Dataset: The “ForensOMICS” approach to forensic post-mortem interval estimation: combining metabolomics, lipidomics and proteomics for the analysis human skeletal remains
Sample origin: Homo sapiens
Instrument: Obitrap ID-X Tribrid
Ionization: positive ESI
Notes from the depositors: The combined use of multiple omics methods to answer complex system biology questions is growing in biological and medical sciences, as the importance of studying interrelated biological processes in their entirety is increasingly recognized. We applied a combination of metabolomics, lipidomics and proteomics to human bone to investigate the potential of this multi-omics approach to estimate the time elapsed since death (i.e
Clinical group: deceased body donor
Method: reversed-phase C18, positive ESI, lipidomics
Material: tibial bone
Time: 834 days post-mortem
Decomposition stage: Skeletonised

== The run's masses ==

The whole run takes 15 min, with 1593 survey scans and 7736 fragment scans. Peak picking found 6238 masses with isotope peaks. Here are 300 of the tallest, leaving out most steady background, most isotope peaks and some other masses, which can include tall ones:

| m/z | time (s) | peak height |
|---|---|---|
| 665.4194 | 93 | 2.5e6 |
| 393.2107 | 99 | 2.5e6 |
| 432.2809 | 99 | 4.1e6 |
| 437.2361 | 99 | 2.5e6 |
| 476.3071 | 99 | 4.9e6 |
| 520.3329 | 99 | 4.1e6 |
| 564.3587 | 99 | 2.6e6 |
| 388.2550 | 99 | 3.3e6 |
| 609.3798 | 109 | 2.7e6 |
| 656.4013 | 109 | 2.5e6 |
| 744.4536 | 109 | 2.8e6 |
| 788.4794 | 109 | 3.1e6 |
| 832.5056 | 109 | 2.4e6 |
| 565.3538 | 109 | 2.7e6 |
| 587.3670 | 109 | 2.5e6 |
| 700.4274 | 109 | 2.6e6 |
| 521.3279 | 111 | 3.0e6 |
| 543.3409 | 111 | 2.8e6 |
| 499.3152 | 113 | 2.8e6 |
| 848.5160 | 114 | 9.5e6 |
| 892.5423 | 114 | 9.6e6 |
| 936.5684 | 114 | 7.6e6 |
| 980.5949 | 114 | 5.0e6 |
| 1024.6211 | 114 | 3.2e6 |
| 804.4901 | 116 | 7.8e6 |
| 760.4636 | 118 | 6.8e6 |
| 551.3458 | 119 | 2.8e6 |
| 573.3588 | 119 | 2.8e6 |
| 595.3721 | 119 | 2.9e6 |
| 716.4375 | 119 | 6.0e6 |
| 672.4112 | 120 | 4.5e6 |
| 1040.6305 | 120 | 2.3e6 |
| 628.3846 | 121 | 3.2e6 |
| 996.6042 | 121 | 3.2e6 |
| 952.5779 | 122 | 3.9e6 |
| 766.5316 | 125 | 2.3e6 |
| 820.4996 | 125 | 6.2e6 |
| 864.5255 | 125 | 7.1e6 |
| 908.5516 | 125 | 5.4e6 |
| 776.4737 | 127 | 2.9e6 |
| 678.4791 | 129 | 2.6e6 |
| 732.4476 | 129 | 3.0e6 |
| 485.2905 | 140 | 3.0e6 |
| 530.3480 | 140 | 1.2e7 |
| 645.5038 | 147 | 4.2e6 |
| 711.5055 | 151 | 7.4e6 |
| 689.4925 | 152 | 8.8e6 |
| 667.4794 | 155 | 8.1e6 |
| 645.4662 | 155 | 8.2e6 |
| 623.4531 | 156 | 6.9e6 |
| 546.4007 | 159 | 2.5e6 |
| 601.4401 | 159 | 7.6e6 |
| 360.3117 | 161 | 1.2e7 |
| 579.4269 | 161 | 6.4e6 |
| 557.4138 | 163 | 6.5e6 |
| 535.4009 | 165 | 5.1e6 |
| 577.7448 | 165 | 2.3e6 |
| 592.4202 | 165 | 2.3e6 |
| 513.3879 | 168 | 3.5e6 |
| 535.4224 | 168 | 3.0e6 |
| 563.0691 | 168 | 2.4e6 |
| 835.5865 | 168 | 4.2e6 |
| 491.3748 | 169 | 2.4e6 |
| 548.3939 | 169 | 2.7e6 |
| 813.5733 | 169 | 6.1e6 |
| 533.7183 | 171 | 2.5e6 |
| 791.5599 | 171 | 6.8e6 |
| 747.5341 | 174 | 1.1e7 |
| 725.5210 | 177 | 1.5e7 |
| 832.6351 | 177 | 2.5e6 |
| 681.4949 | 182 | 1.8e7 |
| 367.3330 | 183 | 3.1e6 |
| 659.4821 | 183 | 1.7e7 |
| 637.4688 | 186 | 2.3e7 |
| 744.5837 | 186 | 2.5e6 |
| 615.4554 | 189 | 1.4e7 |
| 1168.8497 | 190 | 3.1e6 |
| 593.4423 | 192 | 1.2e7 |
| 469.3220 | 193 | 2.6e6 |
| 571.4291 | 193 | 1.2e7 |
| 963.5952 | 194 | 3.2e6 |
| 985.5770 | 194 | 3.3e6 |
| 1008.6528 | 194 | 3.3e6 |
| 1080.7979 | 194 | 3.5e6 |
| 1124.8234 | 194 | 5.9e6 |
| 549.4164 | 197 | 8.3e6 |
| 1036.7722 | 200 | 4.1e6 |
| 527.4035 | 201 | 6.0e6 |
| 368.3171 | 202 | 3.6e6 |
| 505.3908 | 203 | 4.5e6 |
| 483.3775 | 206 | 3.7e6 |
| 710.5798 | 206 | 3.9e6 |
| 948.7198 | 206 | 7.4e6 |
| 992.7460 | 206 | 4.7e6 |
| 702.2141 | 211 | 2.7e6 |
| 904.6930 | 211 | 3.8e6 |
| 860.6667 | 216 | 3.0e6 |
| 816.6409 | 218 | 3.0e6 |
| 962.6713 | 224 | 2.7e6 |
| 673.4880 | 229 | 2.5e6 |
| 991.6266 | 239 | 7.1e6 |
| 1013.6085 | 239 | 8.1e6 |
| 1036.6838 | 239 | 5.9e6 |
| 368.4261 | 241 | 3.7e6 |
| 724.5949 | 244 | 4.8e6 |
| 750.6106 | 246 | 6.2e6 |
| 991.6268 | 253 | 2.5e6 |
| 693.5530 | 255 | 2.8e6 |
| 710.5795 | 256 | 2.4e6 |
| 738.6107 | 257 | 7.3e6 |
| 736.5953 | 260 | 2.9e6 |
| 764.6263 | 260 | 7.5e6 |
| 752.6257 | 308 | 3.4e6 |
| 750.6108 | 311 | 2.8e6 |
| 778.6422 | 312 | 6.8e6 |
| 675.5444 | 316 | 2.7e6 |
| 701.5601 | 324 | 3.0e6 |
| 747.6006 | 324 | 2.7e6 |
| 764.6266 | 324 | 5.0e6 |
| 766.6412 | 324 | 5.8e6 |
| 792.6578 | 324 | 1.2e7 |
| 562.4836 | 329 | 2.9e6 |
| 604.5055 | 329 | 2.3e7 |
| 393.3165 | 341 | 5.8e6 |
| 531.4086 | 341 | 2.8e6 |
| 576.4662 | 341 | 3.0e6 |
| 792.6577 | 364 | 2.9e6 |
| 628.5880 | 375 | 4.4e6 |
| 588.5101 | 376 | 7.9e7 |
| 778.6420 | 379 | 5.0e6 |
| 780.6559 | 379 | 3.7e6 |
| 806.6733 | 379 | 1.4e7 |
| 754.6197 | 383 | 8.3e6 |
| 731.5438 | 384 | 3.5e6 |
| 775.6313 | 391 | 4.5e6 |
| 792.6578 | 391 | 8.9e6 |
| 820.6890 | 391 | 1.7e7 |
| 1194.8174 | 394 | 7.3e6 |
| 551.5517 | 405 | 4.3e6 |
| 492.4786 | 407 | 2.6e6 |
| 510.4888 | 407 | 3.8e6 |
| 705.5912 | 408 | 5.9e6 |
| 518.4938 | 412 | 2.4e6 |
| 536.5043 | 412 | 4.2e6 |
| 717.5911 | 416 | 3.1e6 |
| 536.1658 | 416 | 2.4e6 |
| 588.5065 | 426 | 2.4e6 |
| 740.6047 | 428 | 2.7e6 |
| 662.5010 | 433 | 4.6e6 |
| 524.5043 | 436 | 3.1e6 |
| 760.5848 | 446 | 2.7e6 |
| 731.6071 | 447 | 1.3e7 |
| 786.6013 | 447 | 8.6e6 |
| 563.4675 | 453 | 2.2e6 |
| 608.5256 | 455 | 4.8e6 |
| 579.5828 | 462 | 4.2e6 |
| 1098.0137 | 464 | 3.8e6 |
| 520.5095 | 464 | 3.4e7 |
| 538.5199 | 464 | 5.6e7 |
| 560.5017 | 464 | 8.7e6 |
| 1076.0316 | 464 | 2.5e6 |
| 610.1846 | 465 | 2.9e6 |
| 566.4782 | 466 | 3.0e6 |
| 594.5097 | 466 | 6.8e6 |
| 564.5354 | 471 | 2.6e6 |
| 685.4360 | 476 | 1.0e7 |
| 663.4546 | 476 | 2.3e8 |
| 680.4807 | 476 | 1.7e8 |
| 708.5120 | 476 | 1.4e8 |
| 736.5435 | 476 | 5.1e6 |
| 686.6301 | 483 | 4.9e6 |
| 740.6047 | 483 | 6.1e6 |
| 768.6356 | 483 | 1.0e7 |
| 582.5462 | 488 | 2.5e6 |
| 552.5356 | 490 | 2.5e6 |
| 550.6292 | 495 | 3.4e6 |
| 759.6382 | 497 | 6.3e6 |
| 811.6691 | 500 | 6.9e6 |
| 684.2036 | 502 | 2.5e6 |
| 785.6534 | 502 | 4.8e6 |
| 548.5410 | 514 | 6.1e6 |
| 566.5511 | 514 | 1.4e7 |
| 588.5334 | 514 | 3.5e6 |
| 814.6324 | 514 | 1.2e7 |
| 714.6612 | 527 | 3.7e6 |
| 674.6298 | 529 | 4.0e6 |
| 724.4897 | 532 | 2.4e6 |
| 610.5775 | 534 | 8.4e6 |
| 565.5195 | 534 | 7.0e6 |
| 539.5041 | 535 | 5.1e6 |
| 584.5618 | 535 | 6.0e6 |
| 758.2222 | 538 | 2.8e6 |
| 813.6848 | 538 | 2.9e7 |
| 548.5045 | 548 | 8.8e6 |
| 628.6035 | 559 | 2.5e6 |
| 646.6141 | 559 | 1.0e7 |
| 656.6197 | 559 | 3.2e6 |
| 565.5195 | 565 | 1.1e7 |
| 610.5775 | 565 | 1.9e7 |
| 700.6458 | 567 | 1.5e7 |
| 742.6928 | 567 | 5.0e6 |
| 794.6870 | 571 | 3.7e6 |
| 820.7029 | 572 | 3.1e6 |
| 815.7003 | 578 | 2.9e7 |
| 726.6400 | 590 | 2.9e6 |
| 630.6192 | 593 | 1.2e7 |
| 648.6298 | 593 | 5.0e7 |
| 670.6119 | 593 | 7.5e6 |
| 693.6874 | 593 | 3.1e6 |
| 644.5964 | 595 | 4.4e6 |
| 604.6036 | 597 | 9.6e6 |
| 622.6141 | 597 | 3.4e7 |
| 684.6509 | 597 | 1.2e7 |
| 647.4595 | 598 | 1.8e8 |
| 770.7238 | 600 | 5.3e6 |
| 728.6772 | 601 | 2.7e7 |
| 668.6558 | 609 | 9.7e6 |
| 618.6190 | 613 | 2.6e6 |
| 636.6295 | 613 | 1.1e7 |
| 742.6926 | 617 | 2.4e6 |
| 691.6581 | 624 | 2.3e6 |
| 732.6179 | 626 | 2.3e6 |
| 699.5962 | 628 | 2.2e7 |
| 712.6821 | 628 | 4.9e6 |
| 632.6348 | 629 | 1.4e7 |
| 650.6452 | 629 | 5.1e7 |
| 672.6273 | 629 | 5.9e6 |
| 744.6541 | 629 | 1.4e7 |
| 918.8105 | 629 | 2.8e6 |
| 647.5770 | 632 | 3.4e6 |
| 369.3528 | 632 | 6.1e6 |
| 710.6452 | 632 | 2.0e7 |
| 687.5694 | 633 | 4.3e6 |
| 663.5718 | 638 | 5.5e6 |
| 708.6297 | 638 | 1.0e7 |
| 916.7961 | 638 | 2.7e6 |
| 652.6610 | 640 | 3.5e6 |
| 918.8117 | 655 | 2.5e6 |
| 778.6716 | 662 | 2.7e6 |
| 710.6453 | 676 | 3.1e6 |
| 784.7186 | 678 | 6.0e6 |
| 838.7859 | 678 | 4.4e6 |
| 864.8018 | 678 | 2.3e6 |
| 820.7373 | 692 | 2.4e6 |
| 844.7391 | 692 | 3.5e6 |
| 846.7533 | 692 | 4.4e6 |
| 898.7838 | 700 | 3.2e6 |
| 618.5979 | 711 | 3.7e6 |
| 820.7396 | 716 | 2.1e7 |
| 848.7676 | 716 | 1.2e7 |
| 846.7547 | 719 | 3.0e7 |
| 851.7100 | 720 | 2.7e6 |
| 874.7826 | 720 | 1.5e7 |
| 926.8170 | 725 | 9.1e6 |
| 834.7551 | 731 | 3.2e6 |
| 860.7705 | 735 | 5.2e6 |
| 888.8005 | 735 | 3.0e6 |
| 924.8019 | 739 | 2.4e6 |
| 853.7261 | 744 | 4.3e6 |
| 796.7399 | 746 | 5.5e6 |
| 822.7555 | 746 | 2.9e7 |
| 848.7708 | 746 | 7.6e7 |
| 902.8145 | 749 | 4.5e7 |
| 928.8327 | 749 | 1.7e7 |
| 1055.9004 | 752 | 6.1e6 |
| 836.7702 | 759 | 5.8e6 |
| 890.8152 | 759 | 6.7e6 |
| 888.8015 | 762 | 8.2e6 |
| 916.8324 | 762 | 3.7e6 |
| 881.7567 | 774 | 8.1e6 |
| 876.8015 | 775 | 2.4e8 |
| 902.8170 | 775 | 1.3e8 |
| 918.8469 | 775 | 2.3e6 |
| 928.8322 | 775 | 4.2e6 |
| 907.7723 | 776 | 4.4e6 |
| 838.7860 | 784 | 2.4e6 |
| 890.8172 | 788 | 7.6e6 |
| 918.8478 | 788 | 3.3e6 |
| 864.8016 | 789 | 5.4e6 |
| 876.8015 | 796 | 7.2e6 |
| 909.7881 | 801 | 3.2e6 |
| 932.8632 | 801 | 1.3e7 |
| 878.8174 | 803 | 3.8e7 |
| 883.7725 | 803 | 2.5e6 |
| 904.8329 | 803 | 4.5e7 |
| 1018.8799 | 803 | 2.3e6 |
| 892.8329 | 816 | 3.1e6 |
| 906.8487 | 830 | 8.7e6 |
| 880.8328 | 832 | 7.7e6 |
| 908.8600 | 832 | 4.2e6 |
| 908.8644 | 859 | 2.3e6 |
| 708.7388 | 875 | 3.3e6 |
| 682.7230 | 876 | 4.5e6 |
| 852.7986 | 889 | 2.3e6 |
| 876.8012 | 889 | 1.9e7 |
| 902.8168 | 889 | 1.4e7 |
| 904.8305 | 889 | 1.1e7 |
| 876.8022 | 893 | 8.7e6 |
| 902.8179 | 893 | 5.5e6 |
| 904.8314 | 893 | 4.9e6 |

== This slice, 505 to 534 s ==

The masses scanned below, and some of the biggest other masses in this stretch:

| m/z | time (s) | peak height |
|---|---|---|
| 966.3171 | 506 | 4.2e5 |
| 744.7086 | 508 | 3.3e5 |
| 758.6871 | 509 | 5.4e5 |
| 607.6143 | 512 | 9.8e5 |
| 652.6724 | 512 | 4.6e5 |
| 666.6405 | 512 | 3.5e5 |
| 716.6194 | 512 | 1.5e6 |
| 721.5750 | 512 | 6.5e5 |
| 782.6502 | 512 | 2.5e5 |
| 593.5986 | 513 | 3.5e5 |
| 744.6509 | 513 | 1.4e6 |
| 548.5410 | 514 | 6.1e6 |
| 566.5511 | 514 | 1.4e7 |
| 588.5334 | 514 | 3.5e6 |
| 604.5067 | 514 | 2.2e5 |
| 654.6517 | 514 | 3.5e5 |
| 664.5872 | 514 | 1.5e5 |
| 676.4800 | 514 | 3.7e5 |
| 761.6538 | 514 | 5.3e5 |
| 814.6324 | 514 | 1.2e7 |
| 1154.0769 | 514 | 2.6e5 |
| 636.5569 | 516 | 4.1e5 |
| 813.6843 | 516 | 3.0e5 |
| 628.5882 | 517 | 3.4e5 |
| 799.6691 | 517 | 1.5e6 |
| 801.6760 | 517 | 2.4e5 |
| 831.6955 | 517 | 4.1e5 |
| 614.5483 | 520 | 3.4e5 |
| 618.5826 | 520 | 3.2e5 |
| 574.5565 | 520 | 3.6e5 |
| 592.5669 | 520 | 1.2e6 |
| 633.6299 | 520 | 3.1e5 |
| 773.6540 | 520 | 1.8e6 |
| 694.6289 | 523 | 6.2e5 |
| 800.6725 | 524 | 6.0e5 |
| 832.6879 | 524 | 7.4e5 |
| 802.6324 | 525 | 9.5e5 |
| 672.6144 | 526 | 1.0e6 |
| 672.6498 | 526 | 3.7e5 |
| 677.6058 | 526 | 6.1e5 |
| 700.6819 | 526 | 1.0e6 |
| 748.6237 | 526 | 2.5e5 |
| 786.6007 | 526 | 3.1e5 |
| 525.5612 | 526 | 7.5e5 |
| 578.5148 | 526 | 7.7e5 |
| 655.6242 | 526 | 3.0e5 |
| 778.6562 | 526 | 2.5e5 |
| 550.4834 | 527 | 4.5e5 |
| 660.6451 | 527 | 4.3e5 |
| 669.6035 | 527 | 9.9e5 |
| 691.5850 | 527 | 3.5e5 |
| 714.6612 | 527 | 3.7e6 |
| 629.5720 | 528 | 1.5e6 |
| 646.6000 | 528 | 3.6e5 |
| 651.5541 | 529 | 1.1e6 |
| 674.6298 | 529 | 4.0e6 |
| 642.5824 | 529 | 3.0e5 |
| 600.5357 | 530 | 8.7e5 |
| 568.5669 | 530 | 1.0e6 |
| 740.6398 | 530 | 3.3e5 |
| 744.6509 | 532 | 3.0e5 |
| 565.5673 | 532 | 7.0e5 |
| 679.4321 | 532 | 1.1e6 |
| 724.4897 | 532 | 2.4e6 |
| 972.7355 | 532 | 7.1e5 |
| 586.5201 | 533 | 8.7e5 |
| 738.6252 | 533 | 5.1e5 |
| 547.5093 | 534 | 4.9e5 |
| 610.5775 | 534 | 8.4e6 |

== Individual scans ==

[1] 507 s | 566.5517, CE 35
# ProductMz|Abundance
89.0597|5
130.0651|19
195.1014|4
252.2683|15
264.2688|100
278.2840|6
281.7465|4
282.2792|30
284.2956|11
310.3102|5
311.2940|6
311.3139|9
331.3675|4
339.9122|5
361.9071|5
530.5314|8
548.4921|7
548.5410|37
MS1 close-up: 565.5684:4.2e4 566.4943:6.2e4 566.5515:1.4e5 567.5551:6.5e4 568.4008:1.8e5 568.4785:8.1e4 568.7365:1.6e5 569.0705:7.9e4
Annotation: ceramide; Cer 18:1;O2/18:0; C36H71NO3; [M+H]+. Double-bond positions are not determined.
Fragment ions:
252.2683 = C17H34N+
264.2688 = C18H34N+
278.2840 = C19H36N+
282.2792 = C18H36NO+
284.2956 = C18H38NO+
310.3102 = C20H40NO+
311.2940 = C20H39O2+
548.5410 = C36H70NO2+ loss of H2O

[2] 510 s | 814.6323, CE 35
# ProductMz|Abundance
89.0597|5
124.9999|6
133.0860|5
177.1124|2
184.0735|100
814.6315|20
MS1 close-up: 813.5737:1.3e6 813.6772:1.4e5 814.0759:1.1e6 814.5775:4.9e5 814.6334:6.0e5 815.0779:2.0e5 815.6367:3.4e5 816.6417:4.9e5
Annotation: [M+H]+ of PC 38:2, C46H88NO8P.
Fragment ions:
124.9999 = C2H6O4P+
184.0735 = C5H15NO4P+
814.6315 = C46H89NO8P+ (precursor)

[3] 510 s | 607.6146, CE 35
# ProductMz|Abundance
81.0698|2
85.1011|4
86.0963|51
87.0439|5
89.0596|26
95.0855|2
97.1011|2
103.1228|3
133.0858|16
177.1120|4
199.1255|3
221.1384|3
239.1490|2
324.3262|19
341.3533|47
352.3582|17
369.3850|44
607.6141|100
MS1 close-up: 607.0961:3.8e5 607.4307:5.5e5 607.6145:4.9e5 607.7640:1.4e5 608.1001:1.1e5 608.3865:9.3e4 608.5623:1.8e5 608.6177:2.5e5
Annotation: C39H79N2O2+; most likely C39H78N2O2 as [M+H]+. No structure assigned. Likely class: Fatty Acyls. The spectrum may be mixed.
Fragment ions:
85.1011 = C6H13+
86.0963 = C5H12N+
87.0439 = C4H7O2+
95.0855 = C7H11+
103.1228 = C5H15N2+
324.3262 = C21H42NO+
341.3533 = C21H45N2O+
352.3582 = C23H46NO+
369.3850 = C23H49N2O+
607.6141 = C39H79N2O2+ (precursor)
Chance of each structure for C39H78N2O2 [M+H]+:
CCCCCCCCCCCCCCCCCC(=O)NCCCCCNC(=O)CCCCCCCCCCCCCCC (in silico) 19%
none of these 81%

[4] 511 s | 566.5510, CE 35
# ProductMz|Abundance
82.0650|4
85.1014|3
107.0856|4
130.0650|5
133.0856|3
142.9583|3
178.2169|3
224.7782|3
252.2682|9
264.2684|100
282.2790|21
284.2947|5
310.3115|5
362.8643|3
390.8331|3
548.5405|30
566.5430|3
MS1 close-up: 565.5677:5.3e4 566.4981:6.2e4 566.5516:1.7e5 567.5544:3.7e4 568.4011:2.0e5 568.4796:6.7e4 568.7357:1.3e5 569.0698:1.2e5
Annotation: The fragments point to ceramide: Cer 18:1;O2/18:0, C36H71NO3, [M+H]+. Double-bond positions are not determined.
Fragment ions:
252.2682 = C17H34N+
264.2684 = C18H34N+
282.2790 = C18H36NO+
284.2947 = C18H38NO+
548.5405 = C36H70NO2+ loss of H2O

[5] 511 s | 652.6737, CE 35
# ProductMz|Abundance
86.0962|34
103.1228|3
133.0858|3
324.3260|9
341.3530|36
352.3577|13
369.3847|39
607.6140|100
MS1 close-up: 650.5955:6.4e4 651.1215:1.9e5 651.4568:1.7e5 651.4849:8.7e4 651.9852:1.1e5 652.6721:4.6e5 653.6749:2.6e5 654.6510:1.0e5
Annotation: Neutral losses: C2H7N to 607.6140. By mass alone: 86.0962 C5H12N+.

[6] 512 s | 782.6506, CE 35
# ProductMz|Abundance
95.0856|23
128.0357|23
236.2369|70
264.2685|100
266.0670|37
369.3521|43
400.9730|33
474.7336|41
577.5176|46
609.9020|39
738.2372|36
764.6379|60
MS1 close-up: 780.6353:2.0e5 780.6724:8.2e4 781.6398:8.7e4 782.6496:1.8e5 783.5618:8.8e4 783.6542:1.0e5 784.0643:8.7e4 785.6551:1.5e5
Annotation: [M+H]+ of HexCer 40:2;O2, C46H87NO8 (rule-based lipid annotation).
Fragment ions:
95.0856 = C7H11+
236.2369 = C16H30N+
264.2685 = C18H34N+
369.3521 = C27H45+
577.5176 = C37H69O4+
764.6379 = C46H86NO7+ loss of H2O

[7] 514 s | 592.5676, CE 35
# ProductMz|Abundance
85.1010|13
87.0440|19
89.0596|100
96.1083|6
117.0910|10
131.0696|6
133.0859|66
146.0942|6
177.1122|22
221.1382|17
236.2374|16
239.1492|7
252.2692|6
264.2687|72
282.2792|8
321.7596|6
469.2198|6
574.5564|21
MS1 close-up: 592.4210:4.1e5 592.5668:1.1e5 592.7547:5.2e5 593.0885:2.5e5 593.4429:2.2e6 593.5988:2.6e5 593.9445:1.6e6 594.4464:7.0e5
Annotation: Tentatively the lipid Cer 38:2;O2 (C38H73NO3, [M+H]+). The spectrum may be mixed.
Fragment ions:
85.1010 = C6H13+
87.0440 = C4H7O2+
117.0910 = C6H13O2+
131.0696 = C6H11O3+
236.2374 = C16H30N+
252.2692 = C17H34N+
264.2687 = C18H34N+
282.2792 = C18H36NO+
574.5564 = C38H72NO2+ loss of H2O

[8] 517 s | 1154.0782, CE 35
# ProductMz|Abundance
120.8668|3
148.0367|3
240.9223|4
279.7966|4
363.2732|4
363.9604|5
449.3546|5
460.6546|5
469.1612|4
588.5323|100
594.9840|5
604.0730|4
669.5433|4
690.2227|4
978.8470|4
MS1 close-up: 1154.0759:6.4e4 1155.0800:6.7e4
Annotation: Appears at about the same time as scan 1, and together they fit one molecule, C36H71NO3, as [M+H]+ there and [2M+Na]+ here. The ion is then C72H142N2NaO6+.

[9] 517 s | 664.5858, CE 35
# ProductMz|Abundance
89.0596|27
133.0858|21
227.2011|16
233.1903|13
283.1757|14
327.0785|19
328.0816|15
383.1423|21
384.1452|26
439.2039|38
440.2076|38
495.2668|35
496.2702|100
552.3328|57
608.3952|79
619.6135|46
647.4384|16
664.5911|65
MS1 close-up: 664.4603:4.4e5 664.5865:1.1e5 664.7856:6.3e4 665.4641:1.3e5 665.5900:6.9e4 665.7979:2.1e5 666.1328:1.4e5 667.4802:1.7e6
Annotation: By mass alone: 89.0596 C4H9O2+. The spectrum may be mixed.

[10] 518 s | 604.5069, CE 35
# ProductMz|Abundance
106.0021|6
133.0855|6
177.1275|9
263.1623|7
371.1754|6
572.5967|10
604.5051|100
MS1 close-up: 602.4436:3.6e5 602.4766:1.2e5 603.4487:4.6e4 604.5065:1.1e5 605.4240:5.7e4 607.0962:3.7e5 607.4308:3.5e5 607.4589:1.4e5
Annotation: Appears at about the same time as scan 1, and together they fit one molecule, C36H71NO3, as [M+H]+ there and [M+K]+ here. So this ion is probably C36H71KNO3+.

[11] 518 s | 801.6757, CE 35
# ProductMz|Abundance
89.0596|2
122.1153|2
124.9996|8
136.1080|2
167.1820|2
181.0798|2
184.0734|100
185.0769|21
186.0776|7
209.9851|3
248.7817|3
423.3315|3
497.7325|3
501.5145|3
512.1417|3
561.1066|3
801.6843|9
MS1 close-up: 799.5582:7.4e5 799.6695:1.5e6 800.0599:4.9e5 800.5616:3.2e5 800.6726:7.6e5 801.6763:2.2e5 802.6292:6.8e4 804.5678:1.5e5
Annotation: Likely the lipid SM 41:2;O2 (C46H91N2O6P, [M+H]+). What was isolated is the M+2 isotope of that ion.

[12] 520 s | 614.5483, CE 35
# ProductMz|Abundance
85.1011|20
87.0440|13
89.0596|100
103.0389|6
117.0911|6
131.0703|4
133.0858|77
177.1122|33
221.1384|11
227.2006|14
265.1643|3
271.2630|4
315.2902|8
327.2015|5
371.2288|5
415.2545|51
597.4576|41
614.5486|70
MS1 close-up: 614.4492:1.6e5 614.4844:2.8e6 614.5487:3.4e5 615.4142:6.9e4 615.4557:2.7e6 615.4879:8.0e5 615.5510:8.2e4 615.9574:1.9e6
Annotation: Elutes with scan 7, and together they fit one molecule, C38H73NO3, as [M+H]+ there and [M+Na]+ here. Tentatively the lipid Cer 38:2;O2 (C38H73NO3, [M+Na]+). Another ion of the same compound would help confirm this. The spectrum may be mixed.
Fragment ions:
85.1011 = C6H13+
87.0440 = C4H7O2+
103.0389 = C4H7O3+
117.0911 = C6H13O2+
131.0703 = C6H11O3+
227.2006 = C14H27O2+
315.2902 = C19H39O3+
614.5486 = C38H73NNaO3+ (precursor)

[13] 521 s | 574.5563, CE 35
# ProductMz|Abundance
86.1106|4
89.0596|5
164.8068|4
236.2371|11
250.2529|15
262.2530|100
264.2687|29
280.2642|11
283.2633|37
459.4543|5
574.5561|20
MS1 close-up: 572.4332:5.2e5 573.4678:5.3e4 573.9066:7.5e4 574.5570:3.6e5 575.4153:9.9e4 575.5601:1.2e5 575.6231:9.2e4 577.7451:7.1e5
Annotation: Ion formula C38H72NO2+; adduct and structure open. Likely class: Fatty Acyls.
Fragment ions:
236.2371 = C16H30N+
250.2529 = C17H32N+
262.2530 = C18H32N+
264.2687 = C18H34N+
280.2642 = C18H34NO+
283.2633 = C18H35O2+
459.4543 = C32H59O+
574.5561 = C38H72NO2+ (precursor)

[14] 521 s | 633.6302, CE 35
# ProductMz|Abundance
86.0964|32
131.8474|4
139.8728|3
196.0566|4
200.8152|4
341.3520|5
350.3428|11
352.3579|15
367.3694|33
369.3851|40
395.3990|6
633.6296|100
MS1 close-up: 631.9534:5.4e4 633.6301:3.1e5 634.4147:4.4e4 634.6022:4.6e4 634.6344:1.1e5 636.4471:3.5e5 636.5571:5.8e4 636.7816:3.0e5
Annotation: C41H81N2O2+; most likely C41H80N2O2 as [M+H]+. No structure assigned. Likely class: Fatty Acyls.
Fragment ions:
86.0964 = C5H12N+
341.3520 = C21H45N2O+
350.3428 = C23H44NO+
352.3579 = C23H46NO+
367.3694 = C23H47N2O+
369.3851 = C23H49N2O+
395.3990 = C25H51N2O+
633.6296 = C41H81N2O2+ (precursor)
Chance of each structure for C41H80N2O2 [M+H]+:
CCCCCCCCC=CCCCCCCCC(=O)NCCCCCNC(=O)CCCCCCCCCCCCCCCCC (in silico) 20%
none of these 80%

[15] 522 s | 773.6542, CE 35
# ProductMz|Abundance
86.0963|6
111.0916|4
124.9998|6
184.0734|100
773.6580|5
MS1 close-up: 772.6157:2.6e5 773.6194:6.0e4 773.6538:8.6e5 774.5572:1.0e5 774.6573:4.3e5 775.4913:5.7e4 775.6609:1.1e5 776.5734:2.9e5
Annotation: SM 39:1;O2, C44H89N2O6P, [M+H]+; sphingomyelin by its class-specific fragments.
Fragment ions:
86.0963 = C5H12N+
124.9998 = C2H6O4P+
184.0734 = C5H15NO4P+
773.6580 = C44H90N2O6P+ (precursor)

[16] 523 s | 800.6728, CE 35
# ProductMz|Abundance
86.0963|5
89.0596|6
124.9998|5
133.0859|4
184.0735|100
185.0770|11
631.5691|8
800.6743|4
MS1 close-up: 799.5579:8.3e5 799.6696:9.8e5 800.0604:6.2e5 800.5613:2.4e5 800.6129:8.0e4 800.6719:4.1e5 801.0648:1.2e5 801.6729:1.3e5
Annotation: [M+H]+ of SM 41:2;O2, C46H91N2O6P. What was isolated is the M+1 isotope of that ion. The spectrum may be mixed.

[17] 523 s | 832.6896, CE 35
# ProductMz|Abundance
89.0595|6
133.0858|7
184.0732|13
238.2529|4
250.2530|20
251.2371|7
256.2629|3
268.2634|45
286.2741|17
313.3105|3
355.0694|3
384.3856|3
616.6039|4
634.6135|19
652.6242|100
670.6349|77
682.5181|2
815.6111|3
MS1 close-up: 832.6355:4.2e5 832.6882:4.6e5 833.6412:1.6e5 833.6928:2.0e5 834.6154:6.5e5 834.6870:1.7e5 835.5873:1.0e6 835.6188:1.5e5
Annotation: C47H94NO10+; most likely C47H93NO10 as [M+H]+. No structure assigned. Likely class: Sphingolipids.
Fragment ions:
250.2530 = C17H32N+
251.2371 = C17H31O+
268.2634 = C17H34NO+
286.2741 = C17H36NO2+
634.6135 = C41H80NO3+
652.6242 = C41H82NO4+
670.6349 = C41H84NO5+

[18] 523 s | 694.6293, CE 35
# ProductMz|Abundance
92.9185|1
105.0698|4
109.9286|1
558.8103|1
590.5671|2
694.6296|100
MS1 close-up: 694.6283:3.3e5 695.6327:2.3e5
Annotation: Reads as inorganic or metal-containing ion.

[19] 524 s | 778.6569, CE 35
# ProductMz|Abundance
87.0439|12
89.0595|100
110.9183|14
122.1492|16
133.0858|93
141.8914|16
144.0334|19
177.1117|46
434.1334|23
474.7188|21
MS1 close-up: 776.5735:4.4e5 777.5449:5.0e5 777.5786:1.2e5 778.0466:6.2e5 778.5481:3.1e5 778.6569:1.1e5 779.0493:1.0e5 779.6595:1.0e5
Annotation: By mass alone: 89.0595 C4H9O2+, 87.0439 C4H7O2+. The spectrum may be mixed.

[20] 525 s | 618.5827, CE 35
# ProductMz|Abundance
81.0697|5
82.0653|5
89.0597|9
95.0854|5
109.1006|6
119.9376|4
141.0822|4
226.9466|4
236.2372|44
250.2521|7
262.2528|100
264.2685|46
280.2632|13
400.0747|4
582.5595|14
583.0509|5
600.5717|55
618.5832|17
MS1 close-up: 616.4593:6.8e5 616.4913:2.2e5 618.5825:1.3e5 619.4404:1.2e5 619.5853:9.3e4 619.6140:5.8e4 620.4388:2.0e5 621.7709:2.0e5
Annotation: Tentatively the lipid Cer 40:3;O2 (C40H75NO3, [M+H]+).
Fragment ions:
81.0697 = C6H9+
82.0653 = C5H8N+
95.0854 = C7H11+
109.1006 = C8H13+
236.2372 = C16H30N+
250.2521 = C17H32N+
262.2528 = C18H32N+
264.2685 = C18H34N+
280.2632 = C18H34NO+
582.5595 = C40H72NO+ loss of 2 H2O
600.5717 = C40H74NO2+ loss of H2O
618.5832 = C40H76NO3+ (precursor)

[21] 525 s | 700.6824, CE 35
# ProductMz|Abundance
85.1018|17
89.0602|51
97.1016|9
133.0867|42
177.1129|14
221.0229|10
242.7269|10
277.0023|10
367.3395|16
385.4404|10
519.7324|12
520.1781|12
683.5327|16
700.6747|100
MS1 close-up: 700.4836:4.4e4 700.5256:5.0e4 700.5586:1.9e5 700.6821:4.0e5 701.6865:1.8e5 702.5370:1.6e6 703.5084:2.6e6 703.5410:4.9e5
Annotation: By mass alone: 97.1016 C7H13+, 89.0602 C4H9O2+.

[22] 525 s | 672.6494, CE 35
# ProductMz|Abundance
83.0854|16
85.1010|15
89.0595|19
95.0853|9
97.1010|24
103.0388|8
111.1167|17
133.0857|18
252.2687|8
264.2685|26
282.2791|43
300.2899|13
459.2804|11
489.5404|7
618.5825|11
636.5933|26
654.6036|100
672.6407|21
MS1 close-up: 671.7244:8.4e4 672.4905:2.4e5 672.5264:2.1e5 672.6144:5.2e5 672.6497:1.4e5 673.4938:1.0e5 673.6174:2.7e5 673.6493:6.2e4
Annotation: By mass alone: 111.1167 C8H15+, 103.0388 C4H7O3+, 97.1010 C7H13+, 95.0853 C7H11+, 89.0595 C4H9O2+, 85.1010 C6H13+, 83.0854 C6H11+. The spectrum may be mixed.

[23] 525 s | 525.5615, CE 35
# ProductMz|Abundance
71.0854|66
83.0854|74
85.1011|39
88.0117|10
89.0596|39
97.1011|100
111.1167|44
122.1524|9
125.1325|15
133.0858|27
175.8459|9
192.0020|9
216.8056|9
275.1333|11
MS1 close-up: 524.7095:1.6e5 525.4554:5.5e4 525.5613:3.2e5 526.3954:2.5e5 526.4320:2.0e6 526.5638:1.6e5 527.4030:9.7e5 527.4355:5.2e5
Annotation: Ion formula probably C35H73O2+.
Fragment ions:
71.0854 = C5H11+
83.0854 = C6H11+
85.1011 = C6H13+
97.1011 = C7H13+
111.1167 = C8H15+
125.1325 = C9H17+
Chance of each structure for C35H72O2 [M+H]+:
OCCCCCCCCCCCCCCCCCCCCCCCCCCCCCCCCCCCO (in silico) 9%
pentatriacontane-1,19-diol, CCCCCCCCCCCCCCCCC(O)CCCCCCCCCCCCCCCCCCO 7%
CCCCCCCCCCCCCCCCCC(O)CCCCCCCCCCCCCCCCCO (in silico) 3%
none of these 81%

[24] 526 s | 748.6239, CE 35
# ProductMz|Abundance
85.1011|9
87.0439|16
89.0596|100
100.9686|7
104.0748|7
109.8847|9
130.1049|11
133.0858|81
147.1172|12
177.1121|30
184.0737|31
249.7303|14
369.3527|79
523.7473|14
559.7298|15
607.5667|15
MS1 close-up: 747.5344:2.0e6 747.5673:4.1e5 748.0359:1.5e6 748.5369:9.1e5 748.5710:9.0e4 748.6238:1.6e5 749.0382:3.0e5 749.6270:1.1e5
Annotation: C42H87NO7P+; most likely C42H86NO7P as [M+H]+. No structure assigned. Likely class: Glycerophospholipids. This scan alone may not settle the call. The spectrum may be mixed.
Fragment ions:
85.1011 = C6H13+
87.0439 = C4H7O2+
147.1172 = C11H15+
184.0737 = C5H15NO4P+
369.3527 = C27H45+
607.5667 = C39H75O4+

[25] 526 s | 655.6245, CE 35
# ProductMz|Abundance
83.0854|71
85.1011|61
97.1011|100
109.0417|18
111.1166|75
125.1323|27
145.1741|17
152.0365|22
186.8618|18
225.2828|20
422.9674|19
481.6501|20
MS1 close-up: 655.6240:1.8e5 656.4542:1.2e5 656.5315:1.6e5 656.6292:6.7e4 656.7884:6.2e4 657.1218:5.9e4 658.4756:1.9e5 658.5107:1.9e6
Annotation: Ranked ion formulas (unconfirmed): C41H83O5+ 0.81. The first would be C41H82O5 as [M+H]+. Under C41H83O5+: assigned product ions: 125.1323 C9H17+, 111.1166 C8H15+, 97.1011 C7H13+, 85.1011 C6H13+, 83.0854 C6H11+.

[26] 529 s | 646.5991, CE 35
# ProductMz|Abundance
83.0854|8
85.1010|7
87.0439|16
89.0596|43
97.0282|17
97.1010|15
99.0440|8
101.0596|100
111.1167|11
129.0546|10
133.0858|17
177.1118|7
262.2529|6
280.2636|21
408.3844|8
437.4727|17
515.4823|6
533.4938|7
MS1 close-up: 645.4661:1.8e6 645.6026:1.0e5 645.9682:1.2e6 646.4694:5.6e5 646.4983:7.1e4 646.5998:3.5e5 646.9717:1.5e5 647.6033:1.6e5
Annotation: By mass alone: 129.0546 C6H9O3+, 111.1167 C8H15+, 101.0596 C5H9O2+, 99.0440 C5H7O2+, 97.1010 C7H13+, 97.0282 C5H5O2+, 89.0596 C4H9O2+, 87.0439 C4H7O2+, 85.1010 C6H13+, 83.0854 C6H11+. The spectrum may be mixed.

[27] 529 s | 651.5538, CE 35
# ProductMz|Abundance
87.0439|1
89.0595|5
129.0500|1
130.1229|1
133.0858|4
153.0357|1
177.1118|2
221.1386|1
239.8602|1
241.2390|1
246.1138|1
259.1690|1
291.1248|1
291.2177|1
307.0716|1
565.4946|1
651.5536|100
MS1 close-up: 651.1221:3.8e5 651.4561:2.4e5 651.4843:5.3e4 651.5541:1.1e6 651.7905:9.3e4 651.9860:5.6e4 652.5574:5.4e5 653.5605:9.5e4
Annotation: By mass alone: 130.1229 C7H16NO+, 89.0595 C4H9O2+, 87.0439 C4H7O2+.

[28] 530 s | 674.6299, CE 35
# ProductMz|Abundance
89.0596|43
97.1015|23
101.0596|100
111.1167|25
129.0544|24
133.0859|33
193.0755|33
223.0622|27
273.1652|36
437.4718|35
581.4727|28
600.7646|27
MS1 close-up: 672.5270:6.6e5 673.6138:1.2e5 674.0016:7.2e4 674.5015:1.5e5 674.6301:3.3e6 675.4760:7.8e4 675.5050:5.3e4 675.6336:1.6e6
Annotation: By mass alone: 129.0544 C6H9O3+, 111.1167 C8H15+, 101.0596 C5H9O2+, 97.1015 C7H13+, 89.0596 C4H9O2+.

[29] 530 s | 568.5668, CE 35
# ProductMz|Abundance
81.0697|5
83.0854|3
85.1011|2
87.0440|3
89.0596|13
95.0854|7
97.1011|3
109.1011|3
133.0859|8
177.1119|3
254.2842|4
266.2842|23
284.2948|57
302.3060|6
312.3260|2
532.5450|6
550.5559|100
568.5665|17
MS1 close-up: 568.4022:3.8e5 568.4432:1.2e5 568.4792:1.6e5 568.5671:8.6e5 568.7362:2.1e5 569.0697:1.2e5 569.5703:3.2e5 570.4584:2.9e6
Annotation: [M+H]+ of Cer 36:0;O2, C36H73NO3; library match, given at the level the spectrum supports. Only the total of carbons and double bonds is known. Compound class: ceramide.
Fragment ions:
95.0854 = C7H11+
97.1011 = C7H13+
109.1011 = C8H13+
254.2842 = C17H36N+
266.2842 = C18H36N+
284.2948 = C18H38NO+
302.3060 = C18H40NO2+
532.5450 = C36H70NO+ loss of 2 H2O
550.5559 = C36H72NO2+ loss of H2O
568.5665 = C36H74NO3+ (precursor)

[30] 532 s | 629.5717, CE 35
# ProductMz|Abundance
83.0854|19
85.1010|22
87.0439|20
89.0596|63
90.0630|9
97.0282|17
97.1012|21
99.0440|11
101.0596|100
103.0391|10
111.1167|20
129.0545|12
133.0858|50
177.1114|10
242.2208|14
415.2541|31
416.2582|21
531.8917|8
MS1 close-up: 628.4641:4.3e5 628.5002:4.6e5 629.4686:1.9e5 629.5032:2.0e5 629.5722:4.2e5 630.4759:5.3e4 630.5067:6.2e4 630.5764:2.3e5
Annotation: By mass alone: 129.0545 C6H9O3+, 111.1167 C8H15+, 103.0391 C4H7O3+, 101.0596 C5H9O2+, 99.0440 C5H7O2+, 97.1012 C7H13+, 97.0282 C5H5O2+, 89.0596 C4H9O2+, 87.0439 C4H7O2+, 85.1010 C6H13+, 83.0854 C6H11+.

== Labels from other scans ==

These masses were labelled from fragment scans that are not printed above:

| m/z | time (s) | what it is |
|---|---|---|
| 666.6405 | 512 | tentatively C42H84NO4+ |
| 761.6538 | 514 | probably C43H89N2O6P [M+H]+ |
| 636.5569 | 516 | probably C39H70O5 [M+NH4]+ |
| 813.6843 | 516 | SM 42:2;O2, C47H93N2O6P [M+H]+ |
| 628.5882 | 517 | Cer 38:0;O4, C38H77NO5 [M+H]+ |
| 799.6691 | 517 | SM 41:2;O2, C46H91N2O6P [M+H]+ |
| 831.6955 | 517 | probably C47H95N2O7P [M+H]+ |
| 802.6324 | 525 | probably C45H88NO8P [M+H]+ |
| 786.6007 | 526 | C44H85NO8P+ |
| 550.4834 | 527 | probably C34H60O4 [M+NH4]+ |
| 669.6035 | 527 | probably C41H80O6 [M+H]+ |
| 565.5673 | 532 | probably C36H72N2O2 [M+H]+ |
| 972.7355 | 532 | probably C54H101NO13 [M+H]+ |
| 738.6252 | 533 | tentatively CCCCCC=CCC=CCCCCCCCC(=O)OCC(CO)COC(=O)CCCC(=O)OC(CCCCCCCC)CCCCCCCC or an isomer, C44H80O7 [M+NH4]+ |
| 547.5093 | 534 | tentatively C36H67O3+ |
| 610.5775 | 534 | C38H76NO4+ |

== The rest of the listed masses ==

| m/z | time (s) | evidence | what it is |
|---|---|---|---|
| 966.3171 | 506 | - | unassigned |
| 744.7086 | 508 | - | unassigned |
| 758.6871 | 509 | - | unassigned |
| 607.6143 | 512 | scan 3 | probably C39H78N2O2 [M+H]+ (the spectrum may be mixed) |
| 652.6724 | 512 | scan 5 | unassigned |
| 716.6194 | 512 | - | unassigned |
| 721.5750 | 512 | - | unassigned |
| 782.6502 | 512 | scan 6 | HexCer 40:2;O2, C46H87NO8 [M+H]+ |
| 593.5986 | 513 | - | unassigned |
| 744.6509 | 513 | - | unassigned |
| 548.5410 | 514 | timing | probably [M+H-H2O]+ of the molecule that gives 566.5511 (Cer 18:1;O2/18:0) |
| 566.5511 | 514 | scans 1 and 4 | Cer 18:1;O2/18:0, C36H71NO3 [M+H]+ |
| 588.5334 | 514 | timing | probably [M+Na]+ of the molecule that gives 566.5511 (Cer 18:1;O2/18:0) |
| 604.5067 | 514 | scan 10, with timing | probably [M+K]+ of the molecule that gives 566.5511 (Cer 18:1;O2/18:0) |
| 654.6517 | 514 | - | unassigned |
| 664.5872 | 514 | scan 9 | unassigned |
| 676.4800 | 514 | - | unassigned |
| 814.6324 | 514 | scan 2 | PC 38:2, C46H88NO8P [M+H]+ |
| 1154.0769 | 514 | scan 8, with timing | probably [2M+Na]+ of the molecule that gives 566.5511 (Cer 18:1;O2/18:0) |
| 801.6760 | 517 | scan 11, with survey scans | probably an isotope peak of 799.6691 |
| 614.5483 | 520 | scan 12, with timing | probably [M+Na]+ of the molecule that gives 592.5669 (tentatively Cer 38:2;O2) |
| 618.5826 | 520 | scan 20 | tentatively Cer 40:3;O2, C40H75NO3 [M+H]+ |
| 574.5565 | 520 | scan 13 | C38H72NO2+ |
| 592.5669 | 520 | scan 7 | tentatively Cer 38:2;O2, C38H73NO3 [M+H]+ (the spectrum may be mixed) |
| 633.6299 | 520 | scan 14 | probably C41H80N2O2 [M+H]+ |
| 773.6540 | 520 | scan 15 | SM 39:1;O2, C44H89N2O6P [M+H]+ |
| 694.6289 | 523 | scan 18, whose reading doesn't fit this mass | unassigned |
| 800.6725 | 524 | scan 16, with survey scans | probably an isotope peak of 799.6693 |
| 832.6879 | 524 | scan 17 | probably C47H93NO10 [M+H]+ |
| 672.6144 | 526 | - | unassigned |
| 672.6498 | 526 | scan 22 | unassigned |
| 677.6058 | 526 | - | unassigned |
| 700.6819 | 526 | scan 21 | unassigned |
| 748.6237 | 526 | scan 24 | probably C42H86NO7P [M+H]+ (the spectrum may be mixed) |
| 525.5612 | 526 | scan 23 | tentatively C35H73O2+ |
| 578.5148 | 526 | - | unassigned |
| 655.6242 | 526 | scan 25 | unassigned |
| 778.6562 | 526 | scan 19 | unassigned |
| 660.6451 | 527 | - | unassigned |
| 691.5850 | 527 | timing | probably [M+Na]+ of the molecule that gives 669.6035 (C41H80O6) |
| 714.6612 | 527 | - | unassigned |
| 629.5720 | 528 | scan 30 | unassigned |
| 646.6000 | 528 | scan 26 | unassigned |
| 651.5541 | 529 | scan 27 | unassigned |
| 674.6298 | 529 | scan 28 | unassigned |
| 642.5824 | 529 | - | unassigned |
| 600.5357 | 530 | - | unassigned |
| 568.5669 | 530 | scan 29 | putatively Cer 36:0;O2, C36H73NO3 [M+H]+ |
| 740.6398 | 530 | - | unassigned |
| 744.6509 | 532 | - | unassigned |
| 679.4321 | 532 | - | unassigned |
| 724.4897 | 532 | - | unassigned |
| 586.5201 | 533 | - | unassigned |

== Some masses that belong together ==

- At 514 s, 5 masses probably come from one molecule, Cer 18:1;O2/18:0 (C36H71NO3): 566.5511 [M+H]+, 588.5334 [M+Na]+, 604.5067 [M+K]+, 548.5410 [M+H-H2O]+ and 1154.0769 [2M+Na]+.
- At 520 s, 2 masses probably come from one molecule, tentatively Cer 38:2;O2 (C38H73NO3): 592.5669 [M+H]+ and 614.5483 [M+Na]+.
- At 527 s, 2 masses probably come from one molecule, C41H80O6: 669.6035 [M+H]+ and 691.5850 [M+Na]+.